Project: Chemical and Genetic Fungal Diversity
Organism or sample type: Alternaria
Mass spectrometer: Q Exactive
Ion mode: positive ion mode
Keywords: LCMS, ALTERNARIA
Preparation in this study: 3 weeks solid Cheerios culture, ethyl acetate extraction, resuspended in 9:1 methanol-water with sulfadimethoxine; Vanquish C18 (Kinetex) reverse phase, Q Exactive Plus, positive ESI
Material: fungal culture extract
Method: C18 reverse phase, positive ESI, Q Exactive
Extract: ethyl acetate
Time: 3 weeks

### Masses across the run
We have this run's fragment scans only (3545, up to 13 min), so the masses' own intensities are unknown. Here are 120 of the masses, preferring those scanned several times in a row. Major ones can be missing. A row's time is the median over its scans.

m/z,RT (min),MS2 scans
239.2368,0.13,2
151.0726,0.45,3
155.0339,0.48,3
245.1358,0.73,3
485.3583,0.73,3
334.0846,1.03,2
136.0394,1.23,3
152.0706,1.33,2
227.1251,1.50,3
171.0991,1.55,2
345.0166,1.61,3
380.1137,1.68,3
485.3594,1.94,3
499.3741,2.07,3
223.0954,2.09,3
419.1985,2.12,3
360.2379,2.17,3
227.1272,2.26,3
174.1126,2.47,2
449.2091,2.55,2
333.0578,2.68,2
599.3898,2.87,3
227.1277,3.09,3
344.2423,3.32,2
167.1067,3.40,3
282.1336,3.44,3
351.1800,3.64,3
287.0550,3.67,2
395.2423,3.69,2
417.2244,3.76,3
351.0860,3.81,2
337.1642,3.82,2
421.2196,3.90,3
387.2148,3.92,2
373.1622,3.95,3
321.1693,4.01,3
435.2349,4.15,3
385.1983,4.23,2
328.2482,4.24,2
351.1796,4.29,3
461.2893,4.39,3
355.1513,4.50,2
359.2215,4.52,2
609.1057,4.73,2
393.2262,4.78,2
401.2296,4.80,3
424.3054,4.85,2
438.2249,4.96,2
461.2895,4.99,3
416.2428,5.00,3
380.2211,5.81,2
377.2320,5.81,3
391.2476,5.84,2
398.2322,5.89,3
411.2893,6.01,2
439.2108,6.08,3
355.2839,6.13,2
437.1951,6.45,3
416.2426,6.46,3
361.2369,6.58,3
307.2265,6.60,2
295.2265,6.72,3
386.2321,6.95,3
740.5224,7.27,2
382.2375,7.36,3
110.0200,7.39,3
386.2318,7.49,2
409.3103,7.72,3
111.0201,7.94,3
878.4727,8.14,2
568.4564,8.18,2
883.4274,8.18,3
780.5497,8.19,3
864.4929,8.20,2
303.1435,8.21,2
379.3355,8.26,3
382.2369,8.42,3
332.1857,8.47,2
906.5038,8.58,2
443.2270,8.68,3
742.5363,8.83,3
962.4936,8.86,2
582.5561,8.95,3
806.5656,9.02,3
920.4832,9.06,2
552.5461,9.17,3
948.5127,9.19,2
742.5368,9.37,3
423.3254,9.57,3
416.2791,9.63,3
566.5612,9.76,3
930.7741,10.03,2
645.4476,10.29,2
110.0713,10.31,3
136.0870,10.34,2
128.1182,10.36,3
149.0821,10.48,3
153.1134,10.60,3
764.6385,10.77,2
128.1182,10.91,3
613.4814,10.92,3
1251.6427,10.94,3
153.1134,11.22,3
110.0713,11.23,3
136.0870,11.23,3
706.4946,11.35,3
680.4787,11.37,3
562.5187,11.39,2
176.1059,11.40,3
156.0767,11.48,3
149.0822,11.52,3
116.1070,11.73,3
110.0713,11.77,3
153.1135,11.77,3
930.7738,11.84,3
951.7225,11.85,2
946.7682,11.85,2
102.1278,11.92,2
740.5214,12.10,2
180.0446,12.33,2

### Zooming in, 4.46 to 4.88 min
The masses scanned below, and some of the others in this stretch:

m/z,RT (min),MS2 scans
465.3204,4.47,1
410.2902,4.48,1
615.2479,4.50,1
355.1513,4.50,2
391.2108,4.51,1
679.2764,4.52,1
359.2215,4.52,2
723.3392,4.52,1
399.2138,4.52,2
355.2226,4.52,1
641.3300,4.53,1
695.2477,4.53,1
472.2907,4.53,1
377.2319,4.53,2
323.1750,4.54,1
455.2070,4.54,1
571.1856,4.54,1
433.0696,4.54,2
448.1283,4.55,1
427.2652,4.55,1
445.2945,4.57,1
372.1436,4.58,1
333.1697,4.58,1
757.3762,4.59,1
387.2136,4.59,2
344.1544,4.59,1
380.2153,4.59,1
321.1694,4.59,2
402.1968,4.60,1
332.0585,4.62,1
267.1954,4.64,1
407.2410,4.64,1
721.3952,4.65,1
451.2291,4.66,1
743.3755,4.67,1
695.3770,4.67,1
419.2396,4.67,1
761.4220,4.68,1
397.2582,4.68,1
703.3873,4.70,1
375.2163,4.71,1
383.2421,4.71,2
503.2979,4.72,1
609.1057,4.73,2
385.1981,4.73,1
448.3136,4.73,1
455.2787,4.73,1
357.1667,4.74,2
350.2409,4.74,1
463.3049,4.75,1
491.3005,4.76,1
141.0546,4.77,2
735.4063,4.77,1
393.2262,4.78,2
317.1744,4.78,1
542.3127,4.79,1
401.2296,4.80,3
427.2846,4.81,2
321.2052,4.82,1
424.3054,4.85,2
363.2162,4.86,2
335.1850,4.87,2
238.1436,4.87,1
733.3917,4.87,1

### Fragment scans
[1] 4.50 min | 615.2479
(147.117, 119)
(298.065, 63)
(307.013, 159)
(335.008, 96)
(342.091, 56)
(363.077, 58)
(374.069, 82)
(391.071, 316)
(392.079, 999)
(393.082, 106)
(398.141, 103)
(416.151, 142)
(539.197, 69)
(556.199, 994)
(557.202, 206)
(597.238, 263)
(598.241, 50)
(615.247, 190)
Losses from the precursor: H2O to 597.238. Tentative formulas, best first: C38H35N2O6+ 0.59; C30H39N4O8S+ 0.19. The first would be C38H34N2O6 as [M+H]+. Under C38H35N2O6+: peaks explained: 597.238 C38H33N2O5+, 539.197 C35H27N2O4+, 147.117 C11H15+.

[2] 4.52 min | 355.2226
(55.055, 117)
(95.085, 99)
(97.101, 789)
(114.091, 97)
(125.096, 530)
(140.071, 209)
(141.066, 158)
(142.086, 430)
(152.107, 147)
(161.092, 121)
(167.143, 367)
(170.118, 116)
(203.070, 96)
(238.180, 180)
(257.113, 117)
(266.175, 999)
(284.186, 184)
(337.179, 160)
C18H31N2O5+; most likely C18H30N2O5 as [M+H]+. No structure assigned. Confidence 0.70.
Peak formulas, by exact mass:
  55.055 C4H7+
  95.085 C7H11+
  97.101 C7H13+
  114.091 C6H12NO+
  125.096 C8H13O+
  140.071 C7H10NO2+
  141.066 C6H9N2O2+
  142.086 C7H12NO2+
  152.107 C9H14NO+
  161.092 C6H13N2O3+
  167.143 C11H19O+
  170.118 C9H16NO2+
  238.180 C14H24NO2+
  257.113 C11H17N2O5+
  266.175 C15H24NO3+
  284.186 C15H26NO4+
Possible structures for C18H30N2O5 [M+H]+ (probability):
  CCC(C)C1OC(=O)C(C)NC(=O)CN(C)C(=O)C(C)(C)C(=O)C1C: 0.20
  not listed: 0.80

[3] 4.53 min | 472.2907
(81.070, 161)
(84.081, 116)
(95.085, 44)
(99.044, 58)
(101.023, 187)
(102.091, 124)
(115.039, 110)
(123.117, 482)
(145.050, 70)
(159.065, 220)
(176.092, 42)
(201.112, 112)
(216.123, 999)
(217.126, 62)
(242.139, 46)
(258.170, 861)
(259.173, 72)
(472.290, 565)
Tentative composition C24H42NO8+. This scan alone may not settle the call. Confidence 0.77.
Peak formulas, by exact mass:
  81.070 C6H9+
  84.081 C5H10N+
  95.085 C7H11+
  99.044 C5H7O2+
  101.023 C4H5O3+
  102.091 C5H12NO+
  115.039 C5H7O3+
  123.117 C9H15+
  145.050 C6H9O4+
  159.065 C7H11O4+
  176.092 C7H14NO4+
  201.112 C10H17O4+
  216.123 C10H18NO4+
  242.139 C12H20NO4+
  258.170 C13H24NO4+
  472.290 C24H42NO8+ (precursor)

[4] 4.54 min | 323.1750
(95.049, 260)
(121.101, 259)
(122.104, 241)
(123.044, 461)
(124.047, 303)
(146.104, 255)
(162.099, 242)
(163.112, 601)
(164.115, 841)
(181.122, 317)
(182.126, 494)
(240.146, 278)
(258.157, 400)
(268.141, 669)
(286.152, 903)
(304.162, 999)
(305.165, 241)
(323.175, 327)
By mass alone: 163.112 C11H15O+, 123.044 C7H7O2+, 95.049 C6H7O+.

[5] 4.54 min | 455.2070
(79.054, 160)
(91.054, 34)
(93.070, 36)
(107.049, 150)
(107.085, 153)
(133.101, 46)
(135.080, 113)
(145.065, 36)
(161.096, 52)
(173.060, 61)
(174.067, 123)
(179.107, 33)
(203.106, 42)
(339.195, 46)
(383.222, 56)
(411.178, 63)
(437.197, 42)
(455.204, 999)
Tentative composition C26H31O7+. Confidence 0.51.
Peak formulas, by exact mass:
  79.054 C6H7+
  91.054 C7H7+
  93.070 C7H9+
  107.049 C7H7O+
  107.085 C8H11+
  133.101 C10H13+
  135.080 C9H11O+
  145.065 C10H9O+
  161.096 C11H13O+
  173.060 C11H9O2+
  174.067 C11H10O2+•
  179.107 C11H15O2+
  203.106 C13H15O2+
  339.195 C22H27O3+
  383.222 C24H31O4+
  437.197 C26H29O6+
  455.204 C26H31O7+ (precursor)
Possible structures for C26H30O7 [M+H]+ (probability):
  Bulgarialactone D, CCC(C)C=CC=CC=CC(=O)C=C(O)C1=C2CC3=C(COC(CO)C3)C(=O)C2(C)OC1=O: 0.14
  CC(O)CC1=CC2=CC(=O)C3(C)OC(=O)C(C(=O)C=CC=CC=CC(C)C(C)O)C3C2=CO1 (in silico): 0.04
  not listed: 0.82

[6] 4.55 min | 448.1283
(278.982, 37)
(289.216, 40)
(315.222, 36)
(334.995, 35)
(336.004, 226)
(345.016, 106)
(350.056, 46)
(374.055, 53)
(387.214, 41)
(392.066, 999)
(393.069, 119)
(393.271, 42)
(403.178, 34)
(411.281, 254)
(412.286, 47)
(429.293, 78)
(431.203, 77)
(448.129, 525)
Reads as metal adduct ion. Confidence 0.50.

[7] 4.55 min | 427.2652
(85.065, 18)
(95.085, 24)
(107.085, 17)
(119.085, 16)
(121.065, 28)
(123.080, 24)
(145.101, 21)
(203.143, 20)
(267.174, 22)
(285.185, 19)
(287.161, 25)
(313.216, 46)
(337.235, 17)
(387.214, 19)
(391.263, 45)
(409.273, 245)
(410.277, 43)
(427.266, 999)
By mass alone: 145.101 C11H13+, 123.080 C8H11O+, 121.065 C8H9O+, 119.085 C9H11+, 107.085 C8H11+, 95.085 C7H11+, 85.065 C5H9O+.

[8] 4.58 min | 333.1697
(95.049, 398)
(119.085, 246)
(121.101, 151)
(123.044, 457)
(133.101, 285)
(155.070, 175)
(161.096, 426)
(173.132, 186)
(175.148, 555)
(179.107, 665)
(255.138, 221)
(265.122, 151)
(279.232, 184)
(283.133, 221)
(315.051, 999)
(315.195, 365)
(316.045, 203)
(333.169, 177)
Ion formula C19H25O5+; adduct and structure open. Confidence 0.92.
Peak formulas, by exact mass:
  95.049 C6H7O+
  119.085 C9H11+
  123.044 C7H7O2+
  133.101 C10H13+
  155.070 C8H11O3+
  161.096 C11H13O+
  173.132 C13H17+
  175.148 C13H19+
  179.107 C11H15O2+
  255.138 C17H19O2+
  265.122 C18H17O2+
  283.133 C18H19O3+
  333.169 C19H25O5+ (precursor)

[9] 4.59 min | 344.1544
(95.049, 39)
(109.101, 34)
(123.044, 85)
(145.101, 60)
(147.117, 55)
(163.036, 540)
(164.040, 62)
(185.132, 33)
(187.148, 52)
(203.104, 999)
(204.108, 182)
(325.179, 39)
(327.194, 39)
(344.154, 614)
By mass alone: 147.117 C11H15+, 145.101 C11H13+, 123.044 C7H7O2+.

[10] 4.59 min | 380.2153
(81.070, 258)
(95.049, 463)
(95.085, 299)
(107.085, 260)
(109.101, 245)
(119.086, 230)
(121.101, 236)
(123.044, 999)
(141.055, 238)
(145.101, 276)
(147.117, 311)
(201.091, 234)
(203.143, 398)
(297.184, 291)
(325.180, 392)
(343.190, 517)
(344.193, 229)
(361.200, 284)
Tentative composition C21H31O6+. The selected precursor is its M+1 isotope peak. Confidence 0.72.

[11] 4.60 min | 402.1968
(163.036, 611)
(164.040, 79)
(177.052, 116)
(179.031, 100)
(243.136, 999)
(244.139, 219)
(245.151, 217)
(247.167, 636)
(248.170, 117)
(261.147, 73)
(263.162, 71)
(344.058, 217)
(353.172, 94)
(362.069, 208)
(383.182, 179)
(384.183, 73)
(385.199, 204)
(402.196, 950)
C21H30NaO6+; most likely C21H30O6 as [M+Na]+. No structure assigned. The selected precursor is its M+1 isotope peak. Confidence 0.86.

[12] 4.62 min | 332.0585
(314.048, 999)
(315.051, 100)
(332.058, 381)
Tentative composition C16H14NO5S+. Confidence 0.51.
Peak formulas, by exact mass:
  314.048 C16H12NO4S+
  332.058 C16H14NO5S+ (precursor)
Possible structures for C16H13NO5S [M+H]+ (probability):
  Altenusinoide B, COc1cc(O)c(C(=O)O)c(-c2cc(O)c3ncsc3c2C)c1: 0.17
  Altenusinoide A, COc1cc(O)c(C(=O)O)c(-c2c(C)cc(O)c3ncsc23)c1: 0.10
  not listed: 0.73

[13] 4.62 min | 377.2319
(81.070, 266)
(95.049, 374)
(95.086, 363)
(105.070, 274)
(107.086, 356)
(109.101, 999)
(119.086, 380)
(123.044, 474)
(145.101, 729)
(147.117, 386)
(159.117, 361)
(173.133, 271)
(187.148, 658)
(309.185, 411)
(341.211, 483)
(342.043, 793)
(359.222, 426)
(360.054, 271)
C22H33O5+; most likely C22H32O5 as [M+H]+. No structure assigned. Confidence 0.83. Class: Prenol lipids.
Peak formulas, by exact mass:
  81.070 C6H9+
  95.049 C6H7O+
  95.086 C7H11+
  105.070 C8H9+
  107.086 C8H11+
  109.101 C8H13+
  119.086 C9H11+
  123.044 C7H7O2+
  145.101 C11H13+
  147.117 C11H15+
  159.117 C12H15+
  173.133 C13H17+
  187.148 C14H19+
  309.185 C21H25O2+
  341.211 C22H29O3+
  359.222 C22H31O4+

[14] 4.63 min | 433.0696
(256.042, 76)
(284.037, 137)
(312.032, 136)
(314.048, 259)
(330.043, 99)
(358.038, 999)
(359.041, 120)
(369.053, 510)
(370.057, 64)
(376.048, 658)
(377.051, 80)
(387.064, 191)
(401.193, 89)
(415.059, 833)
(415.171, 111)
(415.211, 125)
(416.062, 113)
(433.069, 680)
Probably not a sample metabolite as such: iron adduct ion, FeC18H21N2O7+. Confidence 0.57.

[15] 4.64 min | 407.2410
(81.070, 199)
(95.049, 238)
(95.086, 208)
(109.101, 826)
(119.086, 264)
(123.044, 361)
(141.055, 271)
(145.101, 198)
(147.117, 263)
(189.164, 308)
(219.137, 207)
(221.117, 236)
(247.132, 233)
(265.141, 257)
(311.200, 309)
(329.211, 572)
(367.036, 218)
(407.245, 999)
By mass alone: 147.117 C11H15+, 145.101 C11H13+, 141.055 C7H9O3+, 123.044 C7H7O2+, 119.086 C9H11+, 109.101 C8H13+, 95.086 C7H11+, 95.049 C6H7O+, 81.070 C6H9+.

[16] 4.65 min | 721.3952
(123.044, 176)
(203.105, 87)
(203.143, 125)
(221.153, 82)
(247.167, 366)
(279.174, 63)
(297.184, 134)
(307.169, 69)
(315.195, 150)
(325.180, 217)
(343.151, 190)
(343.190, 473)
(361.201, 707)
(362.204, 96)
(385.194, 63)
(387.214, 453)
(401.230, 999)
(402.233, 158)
Ion formula C42H57O10+; adduct and structure open. This scan alone may not settle the call.

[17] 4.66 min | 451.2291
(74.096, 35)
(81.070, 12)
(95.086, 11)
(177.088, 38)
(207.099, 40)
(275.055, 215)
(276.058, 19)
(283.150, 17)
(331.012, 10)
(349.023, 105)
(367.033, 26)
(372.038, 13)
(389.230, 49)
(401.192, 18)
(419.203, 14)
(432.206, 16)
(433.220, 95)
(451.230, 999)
Tentative composition C22H36NaO8+. This scan alone may not settle the call.

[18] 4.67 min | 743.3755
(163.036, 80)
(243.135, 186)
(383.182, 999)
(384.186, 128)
Tentative composition C42H56NaO10+. Confidence 0.87. Class: Naphthopyrans.
Peak formulas, by exact mass:
  163.036 C7H8NaO3+
  243.135 C14H20NaO2+
  383.182 C21H28NaO5+

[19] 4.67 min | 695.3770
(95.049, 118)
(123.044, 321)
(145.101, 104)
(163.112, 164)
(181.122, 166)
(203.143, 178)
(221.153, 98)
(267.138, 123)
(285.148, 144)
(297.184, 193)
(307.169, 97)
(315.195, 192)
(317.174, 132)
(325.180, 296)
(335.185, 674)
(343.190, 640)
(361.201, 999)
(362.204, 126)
By mass alone: 163.112 C11H15O+, 145.101 C11H13+, 123.044 C7H7O2+, 95.049 C6H7O+. Tentative formulas, best first: C40H55O10+ 0.23.

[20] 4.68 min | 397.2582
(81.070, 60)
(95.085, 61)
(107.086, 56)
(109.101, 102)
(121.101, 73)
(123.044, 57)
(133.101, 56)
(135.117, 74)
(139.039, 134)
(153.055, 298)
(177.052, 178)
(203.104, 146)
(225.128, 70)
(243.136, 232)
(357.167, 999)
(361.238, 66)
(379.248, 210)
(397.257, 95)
C22H37O6+; most likely C22H36O6 as [M+H]+. No structure assigned. Much of the strong signal is not assigned to this ion.

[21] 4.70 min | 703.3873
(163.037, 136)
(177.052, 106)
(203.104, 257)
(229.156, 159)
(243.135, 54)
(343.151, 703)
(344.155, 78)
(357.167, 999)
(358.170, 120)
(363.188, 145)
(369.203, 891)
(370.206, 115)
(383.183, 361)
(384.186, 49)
Tentative composition C34H56N4NaO10+. This ion alone may not settle the call. Confidence 0.59.
Peak formulas, by exact mass:
  163.037 C7H8NaO3+
  177.052 C8H10NaO3+
  203.104 C11H16NaO2+
  229.156 C14H22NaO+
  243.135 C14H20NaO2+
  343.151 C18H24NaO5+
  357.167 C19H26NaO5+
  363.188 C14H27N4O7+
  369.203 C21H30NaO4+
  383.183 C21H28NaO5+

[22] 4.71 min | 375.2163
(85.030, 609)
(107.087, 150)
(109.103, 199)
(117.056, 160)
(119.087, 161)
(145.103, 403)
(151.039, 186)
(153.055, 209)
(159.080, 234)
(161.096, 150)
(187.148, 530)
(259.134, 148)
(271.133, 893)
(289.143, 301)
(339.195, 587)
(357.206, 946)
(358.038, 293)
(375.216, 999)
C22H31O5+; most likely C22H30O5 as [M+H]+. No structure assigned. Confidence 0.86.
Peak formulas, by exact mass:
  151.039 C8H7O3+
  153.055 C8H9O3+
  159.080 C11H11O+
  161.096 C11H13O+
  187.148 C14H19+
  271.133 C17H19O3+
  289.143 C17H21O4+
  339.195 C22H27O3+
  357.206 C22H29O4+
  375.216 C22H31O5+ (precursor)

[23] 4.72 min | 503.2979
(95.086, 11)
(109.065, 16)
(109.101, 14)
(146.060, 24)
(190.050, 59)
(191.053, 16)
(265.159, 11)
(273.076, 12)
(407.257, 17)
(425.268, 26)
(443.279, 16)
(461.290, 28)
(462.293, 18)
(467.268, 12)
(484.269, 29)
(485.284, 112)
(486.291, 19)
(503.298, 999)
C27H44NaO7+; most likely C27H44O7 as [M+Na]+. No structure assigned.

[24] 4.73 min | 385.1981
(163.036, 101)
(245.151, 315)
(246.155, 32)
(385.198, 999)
C21H30NaO5+; most likely C21H30O5 as [M+Na]+. No structure assigned. Confidence 0.72.
Peak formulas, by exact mass:
  163.036 C7H8NaO3+
  245.151 C14H22NaO2+
  385.198 C21H30NaO5+ (precursor)
Possible structures for C21H30O5 [M+Na]+ (probability):
  Talarolutin A, CC1CC(=O)C2=C(O1)OC1(C)CCC3C(C)(C)C(O)CC(=O)C3(C)C1C2: 0.06
  CC1CC(=O)C2=C(O1)OC1(C)CCC3(O)C(C)(C)CCC(=O)C3(C)C1C2: 0.04
  not listed: 0.90

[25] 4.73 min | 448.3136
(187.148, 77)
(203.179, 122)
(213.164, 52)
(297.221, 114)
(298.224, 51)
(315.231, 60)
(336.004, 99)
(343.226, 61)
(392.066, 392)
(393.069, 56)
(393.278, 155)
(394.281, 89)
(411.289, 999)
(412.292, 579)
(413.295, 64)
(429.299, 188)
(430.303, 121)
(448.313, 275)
Tentative composition C27H43O5+. The selected precursor is its M+1 isotope peak. Confidence 0.78.

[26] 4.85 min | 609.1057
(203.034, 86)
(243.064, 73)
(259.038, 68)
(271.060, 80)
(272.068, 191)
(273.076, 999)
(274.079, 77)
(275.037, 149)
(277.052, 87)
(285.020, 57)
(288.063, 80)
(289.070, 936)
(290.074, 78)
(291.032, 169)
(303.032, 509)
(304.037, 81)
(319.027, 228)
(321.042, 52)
Tentative composition C30H25O12S+. Confidence 0.90.
Peak formulas, by exact mass:
  203.034 C11H7O4+
  243.064 C14H11O4+
  271.060 C15H11O5+
  272.068 C15H12O5+•
  273.076 C15H13O5+
  275.037 C14H11O4S+
  277.052 C14H13O4S+
  289.070 C15H13O6+
  291.032 C14H11O5S+
  303.032 C15H11O5S+
  319.027 C15H11O6S+
  321.042 C15H13O6S+

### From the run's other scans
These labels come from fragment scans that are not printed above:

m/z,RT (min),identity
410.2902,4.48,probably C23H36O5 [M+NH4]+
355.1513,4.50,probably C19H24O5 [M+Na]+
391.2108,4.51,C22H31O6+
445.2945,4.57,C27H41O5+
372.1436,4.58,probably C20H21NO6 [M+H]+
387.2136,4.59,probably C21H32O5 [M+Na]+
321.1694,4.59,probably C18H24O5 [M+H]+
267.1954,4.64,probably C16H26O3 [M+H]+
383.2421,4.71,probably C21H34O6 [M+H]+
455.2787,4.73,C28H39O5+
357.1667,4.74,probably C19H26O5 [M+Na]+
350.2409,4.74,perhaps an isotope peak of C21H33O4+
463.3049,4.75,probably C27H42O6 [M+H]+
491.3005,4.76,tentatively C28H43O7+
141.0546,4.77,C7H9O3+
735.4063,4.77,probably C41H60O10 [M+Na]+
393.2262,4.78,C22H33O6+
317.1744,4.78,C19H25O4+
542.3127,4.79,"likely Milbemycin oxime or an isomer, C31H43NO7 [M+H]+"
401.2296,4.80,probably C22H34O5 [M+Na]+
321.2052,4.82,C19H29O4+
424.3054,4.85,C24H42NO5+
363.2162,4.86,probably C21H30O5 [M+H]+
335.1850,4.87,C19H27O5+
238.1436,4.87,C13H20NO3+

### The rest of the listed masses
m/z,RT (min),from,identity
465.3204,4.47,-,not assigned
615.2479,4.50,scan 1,not assigned
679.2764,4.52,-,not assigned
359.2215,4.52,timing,probably [M+H-H2O]+ of the molecule that gives 377.2319 (C22H32O5)
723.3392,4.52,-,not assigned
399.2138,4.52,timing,probably [M+Na]+ of the molecule that gives 377.2319 (C22H32O5)
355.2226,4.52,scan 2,probably C18H30N2O5 [M+H]+
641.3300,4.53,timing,probably [2M+H]+ of the molecule that gives 321.1694 (C18H24O5)
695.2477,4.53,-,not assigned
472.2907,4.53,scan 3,tentatively C24H42NO8+
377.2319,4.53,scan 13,probably C22H32O5 [M+H]+
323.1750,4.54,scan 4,not assigned
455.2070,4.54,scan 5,tentatively C26H31O7+
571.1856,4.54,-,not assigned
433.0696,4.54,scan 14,probably an iron adduct ion
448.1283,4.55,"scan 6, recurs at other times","probably a metal adduct ion (perhaps background, or a peak's tail)"
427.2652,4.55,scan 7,not assigned
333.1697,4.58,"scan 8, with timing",probably [M+H]+ of the molecule that gives 355.1513 (C19H24O5)
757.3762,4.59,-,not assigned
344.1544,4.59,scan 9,not assigned
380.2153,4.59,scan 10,perhaps an isotope peak of C21H31O6+
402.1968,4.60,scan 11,perhaps an isotope peak of C21H30NaO6+
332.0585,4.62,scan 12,tentatively C16H14NO5S+
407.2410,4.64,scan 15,not assigned
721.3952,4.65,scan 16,probably C42H57O10+
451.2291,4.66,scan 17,tentatively C22H36NaO8+
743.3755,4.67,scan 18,tentatively C42H56NaO10+
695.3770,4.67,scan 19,not assigned
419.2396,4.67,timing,probably [M+Na]+ of the molecule that gives 397.2582 (C22H36O6)
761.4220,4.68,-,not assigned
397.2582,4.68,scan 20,probably C22H36O6 [M+H]+ (the spectrum may be mixed)
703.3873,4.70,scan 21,tentatively C34H56N4NaO10+
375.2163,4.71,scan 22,probably C22H30O5 [M+H]+
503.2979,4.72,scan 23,probably C27H44O7 [M+Na]+
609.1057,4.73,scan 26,tentatively C30H25O12S+
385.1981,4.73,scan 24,probably C21H30O5 [M+Na]+
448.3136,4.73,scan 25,perhaps an isotope peak of C27H43O5+
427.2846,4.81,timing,probably [M+H-2H2O]+ of the molecule that gives 463.3049 (C27H42O6)
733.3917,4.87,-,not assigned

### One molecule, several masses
- At 4.50 min, 2 masses probably come from one molecule, C19H24O5: 355.1513 [M+Na]+ and 333.1697 [M+H]+.
- At 4.53 min, 3 masses probably come from one molecule, C22H32O5: 377.2319 [M+H]+, 399.2138 [M+Na]+ and 359.2215 [M+H-H2O]+.
- At 4.59 min, 2 masses probably come from one molecule, C18H24O5: 321.1694 [M+H]+ and 641.3300 [2M+H]+.
- At 4.68 min, 2 masses probably come from one molecule, C22H36O6: 397.2582 [M+H]+ and 419.2396 [M+Na]+.
- At 4.75 min, 2 masses probably come from one molecule, C27H42O6: 463.3049 [M+H]+ and 427.2846 [M+H-2H2O]+.